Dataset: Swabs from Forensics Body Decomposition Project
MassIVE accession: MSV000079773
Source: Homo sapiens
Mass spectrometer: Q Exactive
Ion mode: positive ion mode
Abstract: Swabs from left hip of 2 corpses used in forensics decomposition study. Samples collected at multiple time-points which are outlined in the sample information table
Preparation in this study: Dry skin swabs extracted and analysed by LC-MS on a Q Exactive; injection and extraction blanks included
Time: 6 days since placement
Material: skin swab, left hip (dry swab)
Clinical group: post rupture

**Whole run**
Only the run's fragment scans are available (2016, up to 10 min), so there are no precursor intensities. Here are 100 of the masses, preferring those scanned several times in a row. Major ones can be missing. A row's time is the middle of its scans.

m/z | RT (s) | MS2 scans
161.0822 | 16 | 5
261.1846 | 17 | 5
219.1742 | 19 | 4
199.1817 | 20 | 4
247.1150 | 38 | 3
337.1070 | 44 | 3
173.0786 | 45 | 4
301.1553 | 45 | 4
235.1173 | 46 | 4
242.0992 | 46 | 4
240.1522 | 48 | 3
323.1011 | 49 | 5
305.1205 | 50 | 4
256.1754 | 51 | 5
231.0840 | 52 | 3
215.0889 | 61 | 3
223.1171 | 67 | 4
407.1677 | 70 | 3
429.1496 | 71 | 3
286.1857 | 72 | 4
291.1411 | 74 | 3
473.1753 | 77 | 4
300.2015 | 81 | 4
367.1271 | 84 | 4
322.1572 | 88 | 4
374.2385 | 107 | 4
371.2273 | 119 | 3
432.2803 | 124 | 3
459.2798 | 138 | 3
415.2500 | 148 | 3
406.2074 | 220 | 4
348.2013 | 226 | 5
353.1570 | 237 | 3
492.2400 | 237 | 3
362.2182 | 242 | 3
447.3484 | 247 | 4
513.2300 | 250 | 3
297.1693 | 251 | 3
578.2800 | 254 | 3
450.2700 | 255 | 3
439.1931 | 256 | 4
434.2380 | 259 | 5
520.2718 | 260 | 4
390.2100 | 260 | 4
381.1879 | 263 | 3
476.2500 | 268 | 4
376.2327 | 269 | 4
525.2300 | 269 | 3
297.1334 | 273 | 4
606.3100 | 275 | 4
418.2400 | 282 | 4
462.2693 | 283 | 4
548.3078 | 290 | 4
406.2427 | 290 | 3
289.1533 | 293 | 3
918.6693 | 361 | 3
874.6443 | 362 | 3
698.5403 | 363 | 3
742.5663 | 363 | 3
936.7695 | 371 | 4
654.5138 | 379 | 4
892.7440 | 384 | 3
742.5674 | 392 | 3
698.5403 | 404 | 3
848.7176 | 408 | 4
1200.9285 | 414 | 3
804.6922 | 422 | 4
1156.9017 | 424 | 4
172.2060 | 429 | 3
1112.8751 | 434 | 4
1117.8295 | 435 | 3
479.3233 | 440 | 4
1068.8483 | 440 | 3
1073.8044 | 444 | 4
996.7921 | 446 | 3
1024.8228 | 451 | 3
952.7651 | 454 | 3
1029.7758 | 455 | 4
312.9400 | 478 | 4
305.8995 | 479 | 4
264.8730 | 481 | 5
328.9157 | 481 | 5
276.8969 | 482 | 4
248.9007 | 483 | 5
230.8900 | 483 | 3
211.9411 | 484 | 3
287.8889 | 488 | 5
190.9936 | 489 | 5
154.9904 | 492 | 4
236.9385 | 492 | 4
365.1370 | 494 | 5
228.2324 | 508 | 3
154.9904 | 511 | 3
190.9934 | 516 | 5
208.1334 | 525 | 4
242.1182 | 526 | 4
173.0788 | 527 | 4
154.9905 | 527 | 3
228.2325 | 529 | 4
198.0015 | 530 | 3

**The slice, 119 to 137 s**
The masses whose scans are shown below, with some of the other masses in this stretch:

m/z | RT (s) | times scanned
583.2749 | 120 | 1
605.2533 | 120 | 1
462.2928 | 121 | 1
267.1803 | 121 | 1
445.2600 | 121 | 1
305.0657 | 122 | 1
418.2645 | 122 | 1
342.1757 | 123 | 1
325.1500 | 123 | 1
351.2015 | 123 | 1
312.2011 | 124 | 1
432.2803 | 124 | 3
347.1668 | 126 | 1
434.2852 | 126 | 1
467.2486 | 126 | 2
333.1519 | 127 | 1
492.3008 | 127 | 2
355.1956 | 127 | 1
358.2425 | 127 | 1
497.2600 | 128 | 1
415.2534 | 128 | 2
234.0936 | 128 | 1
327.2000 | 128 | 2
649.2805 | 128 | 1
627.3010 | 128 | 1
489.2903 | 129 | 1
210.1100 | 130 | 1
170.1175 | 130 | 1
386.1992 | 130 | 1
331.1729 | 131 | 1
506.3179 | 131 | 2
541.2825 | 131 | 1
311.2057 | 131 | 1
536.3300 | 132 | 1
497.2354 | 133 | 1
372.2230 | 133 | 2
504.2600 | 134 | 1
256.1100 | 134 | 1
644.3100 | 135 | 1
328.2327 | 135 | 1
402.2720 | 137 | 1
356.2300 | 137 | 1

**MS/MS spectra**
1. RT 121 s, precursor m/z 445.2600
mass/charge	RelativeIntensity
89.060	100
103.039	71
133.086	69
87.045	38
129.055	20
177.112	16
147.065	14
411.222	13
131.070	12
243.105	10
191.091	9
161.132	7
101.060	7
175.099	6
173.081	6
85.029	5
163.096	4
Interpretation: Ion formula probably C19H41O11+. Confidence 0.54.
Annotated peaks: 85.029 = C4H5O2+; 87.045 = C4H7O2+; 89.060 = C4H9O2+; 101.060 = C5H9O2+; 103.039 = C4H7O3+; 129.055 = C6H9O3+; 131.070 = C6H11O3+; 147.065 = C6H11O4+; 161.132 = C12H17+; 163.096 = C7H15O4+; 173.081 = C8H13O4+; 191.091 = C8H15O5+; 411.222 = C18H35O10+

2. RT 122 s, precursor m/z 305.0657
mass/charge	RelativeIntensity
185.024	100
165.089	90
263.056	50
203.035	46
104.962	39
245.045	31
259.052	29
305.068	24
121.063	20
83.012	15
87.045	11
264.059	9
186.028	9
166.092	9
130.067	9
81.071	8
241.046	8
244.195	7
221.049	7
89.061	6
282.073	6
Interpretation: Neutral losses: C2H2O to 263.056, C2H4O2 to 245.045. By mass alone: 89.061 C4H9O2+, 87.045 C4H7O2+, 81.071 C6H9+.

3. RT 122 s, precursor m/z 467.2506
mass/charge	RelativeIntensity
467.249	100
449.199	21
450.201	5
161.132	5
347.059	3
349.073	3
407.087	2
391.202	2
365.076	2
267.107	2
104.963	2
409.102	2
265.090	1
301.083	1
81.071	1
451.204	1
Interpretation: By mass alone: 161.132 C12H17+, 81.071 C6H9+.

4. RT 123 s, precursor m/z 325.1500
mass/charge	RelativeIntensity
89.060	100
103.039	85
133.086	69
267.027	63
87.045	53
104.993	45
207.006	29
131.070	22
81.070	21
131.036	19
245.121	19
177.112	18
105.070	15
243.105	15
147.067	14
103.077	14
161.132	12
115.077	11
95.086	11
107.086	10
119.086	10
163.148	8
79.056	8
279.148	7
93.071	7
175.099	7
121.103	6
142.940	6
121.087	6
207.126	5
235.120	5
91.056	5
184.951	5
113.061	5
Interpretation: C13H25O9+; most likely C13H24O9 as [M+H]+. No structure assigned. Confidence 0.79.
Annotated peaks: 79.056 = C6H7+; 81.070 = C6H9+; 87.045 = C4H7O2+; 89.060 = C4H9O2+; 91.056 = C7H7+; 93.071 = C7H9+; 95.086 = C7H11+; 103.039 = C4H7O3+; 103.077 = C5H11O2+; 105.070 = C8H9+; 107.086 = C8H11+; 113.061 = C6H9O2+; 115.077 = C6H11O2+; 119.086 = C9H11+; 121.087 = C5H13O3+; 121.103 = C9H13+; 131.070 = C6H11O3+; 161.132 = C12H17+; 235.120 = C10H19O6+ loss of C3H6O3

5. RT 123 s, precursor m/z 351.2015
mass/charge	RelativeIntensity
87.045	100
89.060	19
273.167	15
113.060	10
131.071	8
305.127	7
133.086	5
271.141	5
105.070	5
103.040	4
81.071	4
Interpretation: C16H31O8+; most likely C16H30O8 as [M+H]+. No structure assigned. Confidence 0.81.
Annotated peaks: 81.071 = C6H9+; 87.045 = C4H7O2+; 89.060 = C4H9O2+; 103.040 = C4H7O3+; 105.070 = C8H9+; 113.060 = C6H9O2+; 131.071 = C6H11O3+; 271.141 = C10H23O8+ loss of C6H8

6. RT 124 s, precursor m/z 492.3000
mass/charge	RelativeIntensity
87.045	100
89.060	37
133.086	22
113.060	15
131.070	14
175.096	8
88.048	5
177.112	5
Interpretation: Tentatively OCCOCCOCCOCCOCCOOCCOCCOCCOCCOCCO or a related isomer (C20H42O12, [M+NH4]+). Confidence 0.52. Likely class: Organooxygen compounds.
Annotated peaks: 87.045 = C4H7O2+; 89.060 = C4H9O2+; 113.060 = C6H9O2+; 131.070 = C6H11O3+; 175.096 = C8H15O4+
Structure candidates for C20H42O12 [M+NH4]+, most likely first: OCCOCCOCCOCCOCCOOCCOCCOCCOCCOCCO 0.20; none of these 0.80

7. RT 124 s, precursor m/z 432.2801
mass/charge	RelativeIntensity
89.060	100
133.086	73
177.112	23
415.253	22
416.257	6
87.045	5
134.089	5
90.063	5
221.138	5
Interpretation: Likely Nonaethylene glycol, OCCOCCOCCOCCOCCOCCOCCOCCOCCO (C18H38O10, [M+NH4]+). Confidence 0.88. Likely class: Organooxygen compounds.
Annotated peaks: 87.045 = C4H7O2+; 89.060 = C4H9O2+ (piece *CCOCCO); 221.138 = C10H21O5+ (piece *CCOCCOCCOCCOCCO); 415.253 = C18H39O10+ loss of NH3
Structure candidates for C18H38O10 [M+NH4]+, most likely first: Nonaethylene glycol, OCCOCCOCCOCCOCCOCCOCCOCCOCCO 0.88; none of these 0.12

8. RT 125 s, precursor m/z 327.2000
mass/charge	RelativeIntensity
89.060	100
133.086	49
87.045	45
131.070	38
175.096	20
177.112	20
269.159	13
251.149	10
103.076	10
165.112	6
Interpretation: Ion formula probably C14H31O8+. Confidence 0.90. Likely class: Organooxygen compounds.
Annotated peaks: 87.045 = C4H7O2+; 89.060 = C4H9O2+; 103.076 = C5H11O2+; 131.070 = C6H11O3+; 165.112 = C7H17O4+; 175.096 = C8H15O4+; 251.149 = C11H23O6+ loss of C3H8O2; 269.159 = C11H25O7+ loss of C3H6O

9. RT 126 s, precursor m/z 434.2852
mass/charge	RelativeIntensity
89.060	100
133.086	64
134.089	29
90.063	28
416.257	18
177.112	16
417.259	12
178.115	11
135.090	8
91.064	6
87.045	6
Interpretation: Neutral losses: NH3 to 417.259. By mass alone: 89.060 C4H9O2+, 87.045 C4H7O2+. Possible markers: 89.060 (polyethylene glycol unit).

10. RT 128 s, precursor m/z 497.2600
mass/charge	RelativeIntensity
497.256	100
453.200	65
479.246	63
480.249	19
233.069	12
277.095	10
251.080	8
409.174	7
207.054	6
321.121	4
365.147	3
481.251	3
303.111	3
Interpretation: Comes out with scan 6, and the two masses fit one molecule, C20H42O12, as [M+NH4]+ there and [M+Na]+ here. So this ion is probably C20H42NaO12+.

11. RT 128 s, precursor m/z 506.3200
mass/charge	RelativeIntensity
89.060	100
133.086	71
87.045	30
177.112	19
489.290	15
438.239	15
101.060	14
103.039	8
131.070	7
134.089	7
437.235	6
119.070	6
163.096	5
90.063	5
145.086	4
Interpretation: C21H48NO12+; most likely C21H44O12 as [M+NH4]+. No structure assigned. This scan alone may not settle the call. Confidence 0.78.
Annotated peaks: 87.045 = C4H7O2+; 89.060 = C4H9O2+; 101.060 = C5H9O2+; 103.039 = C4H7O3+; 119.070 = C5H11O3+; 131.070 = C6H11O3+; 145.086 = C7H13O3+; 163.096 = C7H15O4+; 489.290 = C21H45O12+ loss of NH3

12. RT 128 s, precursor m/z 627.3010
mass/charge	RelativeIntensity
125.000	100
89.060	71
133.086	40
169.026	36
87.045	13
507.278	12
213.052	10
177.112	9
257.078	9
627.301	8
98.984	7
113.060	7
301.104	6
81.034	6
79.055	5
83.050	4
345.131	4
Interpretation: C24H52O16P+; most likely C24H51O16P as [M+H]+. No structure assigned. Confidence 0.88. Likely class: Organic phosphoric acids and derivatives.
Annotated peaks: 79.055 = C6H7+; 81.034 = C5H5O+; 83.050 = C5H7O+; 87.045 = C4H7O2+; 89.060 = C4H9O2+; 98.984 = H4O4P+; 113.060 = C6H9O2+; 125.000 = C2H6O4P+; 169.026 = C4H10O5P+; 213.052 = C6H14O6P+; 257.078 = C8H18O7P+; 345.131 = C12H26O9P+; 627.301 = C24H52O16P+ precursor
Structure candidates for C24H51O16P [M+H]+, most likely first: O=P(O)(OCCOCCOCCOCCOCCOCCO)OCCOCCOCCOCCOCCOCCO (in silico) 0.07; O=P(O)(O)OCCOCCOCCOCCOCCOCCOCCOCCOCCOCCOCCOCCO (in silico) 0.07; none of these 0.86

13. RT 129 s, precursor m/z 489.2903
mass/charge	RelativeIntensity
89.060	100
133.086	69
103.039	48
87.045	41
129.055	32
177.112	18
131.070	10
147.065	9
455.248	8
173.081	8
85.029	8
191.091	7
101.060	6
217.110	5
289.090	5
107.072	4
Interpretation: Comes out with scan 11, and the two masses fit one molecule, C21H44O12, as [M+NH4]+ there and [M+H]+ here. That would make the ion C21H45O12+.
Annotated peaks: 85.029 = C4H5O2+; 87.045 = C4H7O2+; 89.060 = C4H9O2+; 101.060 = C5H9O2+; 103.039 = C4H7O3+; 107.072 = C4H11O3+; 129.055 = C6H9O3+; 131.070 = C6H11O3+; 147.065 = C6H11O4+; 173.081 = C8H13O4+; 191.091 = C8H15O5+; 455.248 = C20H39O11+
Structure candidates for C21H44O12 [M+H]+, most likely first: OCCOCCOCCOCCOCCOCCOCC(O)COCCOCCOCCO (in silico) 0.06; OCCOCCOCCOCCOCCOCC(O)COCCOCCOCCOCCO (in silico) 0.04; none of these 0.90

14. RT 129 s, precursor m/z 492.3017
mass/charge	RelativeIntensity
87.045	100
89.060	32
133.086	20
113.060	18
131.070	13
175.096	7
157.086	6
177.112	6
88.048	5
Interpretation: Tentatively OCCOCCOCCOCCOCCOOCCOCCOCCOCCOCCO or a related isomer (C20H42O12, [M+NH4]+). Confidence 0.52. Likely class: Organooxygen compounds.
Annotated peaks: 87.045 = C4H7O2+; 89.060 = C4H9O2+; 113.060 = C6H9O2+; 131.070 = C6H11O3+; 157.086 = C8H13O3+; 175.096 = C8H15O4+
Structure candidates for C20H42O12 [M+NH4]+, most likely first: OCCOCCOCCOCCOCCOOCCOCCOCCOCCOCCO 0.20; none of these 0.80

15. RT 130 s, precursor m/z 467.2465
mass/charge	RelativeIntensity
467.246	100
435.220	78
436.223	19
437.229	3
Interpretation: C19H40NaO11+; most likely C19H40O11 as [M+Na]+. No structure assigned. Another ion of the same compound would help confirm this. Confidence 0.83.
Annotated peaks: 435.220 = C18H36NaO10+ loss of CH4O; 467.246 = C19H40NaO11+ precursor

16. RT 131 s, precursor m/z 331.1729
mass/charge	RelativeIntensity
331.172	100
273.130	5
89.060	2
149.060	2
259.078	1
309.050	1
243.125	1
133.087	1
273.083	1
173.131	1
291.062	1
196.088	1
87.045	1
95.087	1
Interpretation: By mass alone: 95.087 C7H11+, 89.060 C4H9O2+, 87.045 C4H7O2+. Possible markers: 89.060 (polyethylene glycol unit). Tentative formulas, best first: C14H28NaO7+, score 0.25.

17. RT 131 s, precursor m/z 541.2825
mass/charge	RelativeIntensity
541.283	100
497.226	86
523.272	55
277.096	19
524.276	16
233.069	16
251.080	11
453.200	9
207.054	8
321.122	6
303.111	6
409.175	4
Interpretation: Ion formula probably C22H46NaO13+. Another ion of the same compound would help confirm this.

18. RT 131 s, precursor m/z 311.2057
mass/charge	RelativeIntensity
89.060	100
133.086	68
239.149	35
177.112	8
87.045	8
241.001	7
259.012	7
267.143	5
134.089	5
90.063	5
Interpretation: Ion formula probably C14H31O7+. Another ion of the same compound would help confirm this. Confidence 0.57.
Annotated peaks: 87.045 = C4H7O2+; 89.060 = C4H9O2+; 239.149 = C10H23O6+ loss of C4H8O; 267.143 = C11H23O7+ loss of C3H8

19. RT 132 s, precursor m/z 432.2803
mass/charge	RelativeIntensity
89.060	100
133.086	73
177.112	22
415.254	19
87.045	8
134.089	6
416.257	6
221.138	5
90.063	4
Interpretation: Likely Nonaethylene glycol, OCCOCCOCCOCCOCCOCCOCCOCCOCCO (C18H38O10, [M+NH4]+). Confidence 0.88. Likely class: Organooxygen compounds.
Annotated peaks: 87.045 = C4H7O2+; 89.060 = C4H9O2+ (piece *CCOCCO); 221.138 = C10H21O5+ (piece *CCOCCOCCOCCOCCO); 415.254 = C18H39O10+ loss of NH3
Structure candidates for C18H38O10 [M+NH4]+, most likely first: Nonaethylene glycol, OCCOCCOCCOCCOCCOCCOCCOCCOCCO 0.88; none of these 0.12

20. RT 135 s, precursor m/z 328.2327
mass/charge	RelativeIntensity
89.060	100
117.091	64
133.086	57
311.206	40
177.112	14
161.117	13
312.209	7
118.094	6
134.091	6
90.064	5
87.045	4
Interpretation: Likely CCOCCOCCOCCOCCOCCOCCO (C14H30O7, [M+NH4]+). Confidence 0.72. Likely class: Organooxygen compounds.
Annotated peaks: 87.045 = C4H7O2+; 89.060 = C4H9O2+; 117.091 = C6H13O2+ (piece *CCOCCOCC); 161.117 = C8H17O3+ (piece *CCOCCOCCOCC); 311.206 = C14H31O7+ loss of NH3
Structure candidates for C14H30O7 [M+NH4]+, most likely first: CCOCCOCCOCCOCCOCCOCCO 0.72; none of these 0.28

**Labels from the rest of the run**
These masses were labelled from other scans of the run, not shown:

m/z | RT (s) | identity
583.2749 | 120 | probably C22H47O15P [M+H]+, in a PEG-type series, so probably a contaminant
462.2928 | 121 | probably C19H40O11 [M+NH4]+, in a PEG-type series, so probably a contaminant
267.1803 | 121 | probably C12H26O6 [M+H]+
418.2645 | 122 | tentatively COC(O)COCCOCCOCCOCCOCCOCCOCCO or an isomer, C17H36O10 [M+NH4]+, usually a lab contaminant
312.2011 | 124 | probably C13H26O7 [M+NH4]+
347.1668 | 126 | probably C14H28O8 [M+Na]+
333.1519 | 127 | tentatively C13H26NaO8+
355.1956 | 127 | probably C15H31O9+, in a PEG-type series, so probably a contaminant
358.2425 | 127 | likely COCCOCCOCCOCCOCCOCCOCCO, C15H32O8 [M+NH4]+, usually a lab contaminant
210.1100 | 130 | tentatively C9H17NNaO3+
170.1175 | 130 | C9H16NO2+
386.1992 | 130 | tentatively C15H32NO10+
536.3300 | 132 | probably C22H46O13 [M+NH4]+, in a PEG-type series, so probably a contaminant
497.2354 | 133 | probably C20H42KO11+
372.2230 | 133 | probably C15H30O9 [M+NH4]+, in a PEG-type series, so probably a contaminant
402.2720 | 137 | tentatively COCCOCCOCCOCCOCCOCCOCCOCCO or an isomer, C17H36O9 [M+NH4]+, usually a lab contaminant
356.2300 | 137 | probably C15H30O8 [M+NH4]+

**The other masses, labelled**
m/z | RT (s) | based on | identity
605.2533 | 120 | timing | probably [M+Na]+ of the molecule that gives 583.2749 (C22H47O15P), in a PEG-type series, so probably a contaminant
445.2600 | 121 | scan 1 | tentatively C19H41O11+
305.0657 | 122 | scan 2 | unknown
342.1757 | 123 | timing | probably [M+NH4]+ of the molecule that gives 325.1500 (C13H24O9)
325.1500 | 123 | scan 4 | probably C13H24O9 [M+H]+
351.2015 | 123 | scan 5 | probably C16H30O8 [M+H]+
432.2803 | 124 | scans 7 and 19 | likely Nonaethylene glycol, C18H38O10 [M+NH4]+, usually a lab contaminant
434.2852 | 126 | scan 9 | unknown
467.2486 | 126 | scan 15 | probably C19H40O11 [M+Na]+
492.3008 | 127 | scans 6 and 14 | tentatively OCCOCCOCCOCCOCCOOCCOCCOCCOCCOCCO or an isomer, C20H42O12 [M+NH4]+, usually a lab contaminant
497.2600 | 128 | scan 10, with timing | probably [M+Na]+ of the molecule that gives 492.3008 (tentatively OCCOCCOCCOCCOCCOOCCOCCOCCOCCOCCO or an isomer), usually a lab contaminant
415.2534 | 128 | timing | probably [M+H]+ of the molecule that gives 432.2803 (likely Nonaethylene glycol), usually a lab contaminant
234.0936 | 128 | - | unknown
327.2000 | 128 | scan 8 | tentatively C14H31O8+, in a PEG-type series, so probably a contaminant
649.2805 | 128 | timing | probably [M+Na]+ of the molecule that gives 627.3010 (C24H51O16P), in a PEG-type series, so probably a contaminant
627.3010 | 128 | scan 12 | probably C24H51O16P [M+H]+, in a PEG-type series, so probably a contaminant
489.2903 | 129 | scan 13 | probably C21H44O12 [M+H]+
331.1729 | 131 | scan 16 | unknown
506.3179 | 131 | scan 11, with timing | probably [M+NH4]+ of the molecule that gives 489.2903 (C21H44O12)
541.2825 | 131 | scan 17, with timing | probably [M+Na]+ of the molecule that gives 536.3300 (C22H46O13), in a PEG-type series, so probably a contaminant
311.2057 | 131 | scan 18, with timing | probably [M+H]+ of the molecule that gives 328.2327 (likely CCOCCOCCOCCOCCOCCOCCO), usually a lab contaminant
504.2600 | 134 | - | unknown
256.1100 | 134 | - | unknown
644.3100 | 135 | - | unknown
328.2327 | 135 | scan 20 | likely CCOCCOCCOCCOCCOCCOCCO, C14H30O7 [M+NH4]+, usually a lab contaminant

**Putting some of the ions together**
- At 120 s, 2 masses probably come from one molecule, C22H47O15P, in a PEG-type series, so probably a contaminant: 583.2749 [M+H]+ and 605.2533 [M+Na]+.
- At 123 s, 2 masses probably come from one molecule, C13H24O9: 325.1500 [M+H]+ and 342.1757 [M+NH4]+.
- At 124 s, 2 masses probably come from one molecule, likely Nonaethylene glycol (C18H38O10), usually a lab contaminant: 432.2803 [M+NH4]+ and 415.2534 [M+H]+.
- At 127 s, 2 masses probably come from one molecule, tentatively OCCOCCOCCOCCOCCOOCCOCCOCCOCCOCCO or an isomer (C20H42O12), usually a lab contaminant: 492.3008 [M+NH4]+ and 497.2600 [M+Na]+.
- At 128 s, 2 masses probably come from one molecule, C24H51O16P, in a PEG-type series, so probably a contaminant: 627.3010 [M+H]+ and 649.2805 [M+Na]+.
- At 129 s, 2 masses probably come from one molecule, C21H44O12: 489.2903 [M+H]+ and 506.3179 [M+NH4]+.
- At 132 s, 2 masses probably come from one molecule, C22H46O13, in a PEG-type series, so probably a contaminant: 536.3300 [M+NH4]+ and 541.2825 [M+Na]+.
- At 135 s, 2 masses probably come from one molecule, likely CCOCCOCCOCCOCCOCCOCCO (C14H30O7), usually a lab contaminant: 328.2327 [M+NH4]+ and 311.2057 [M+H]+.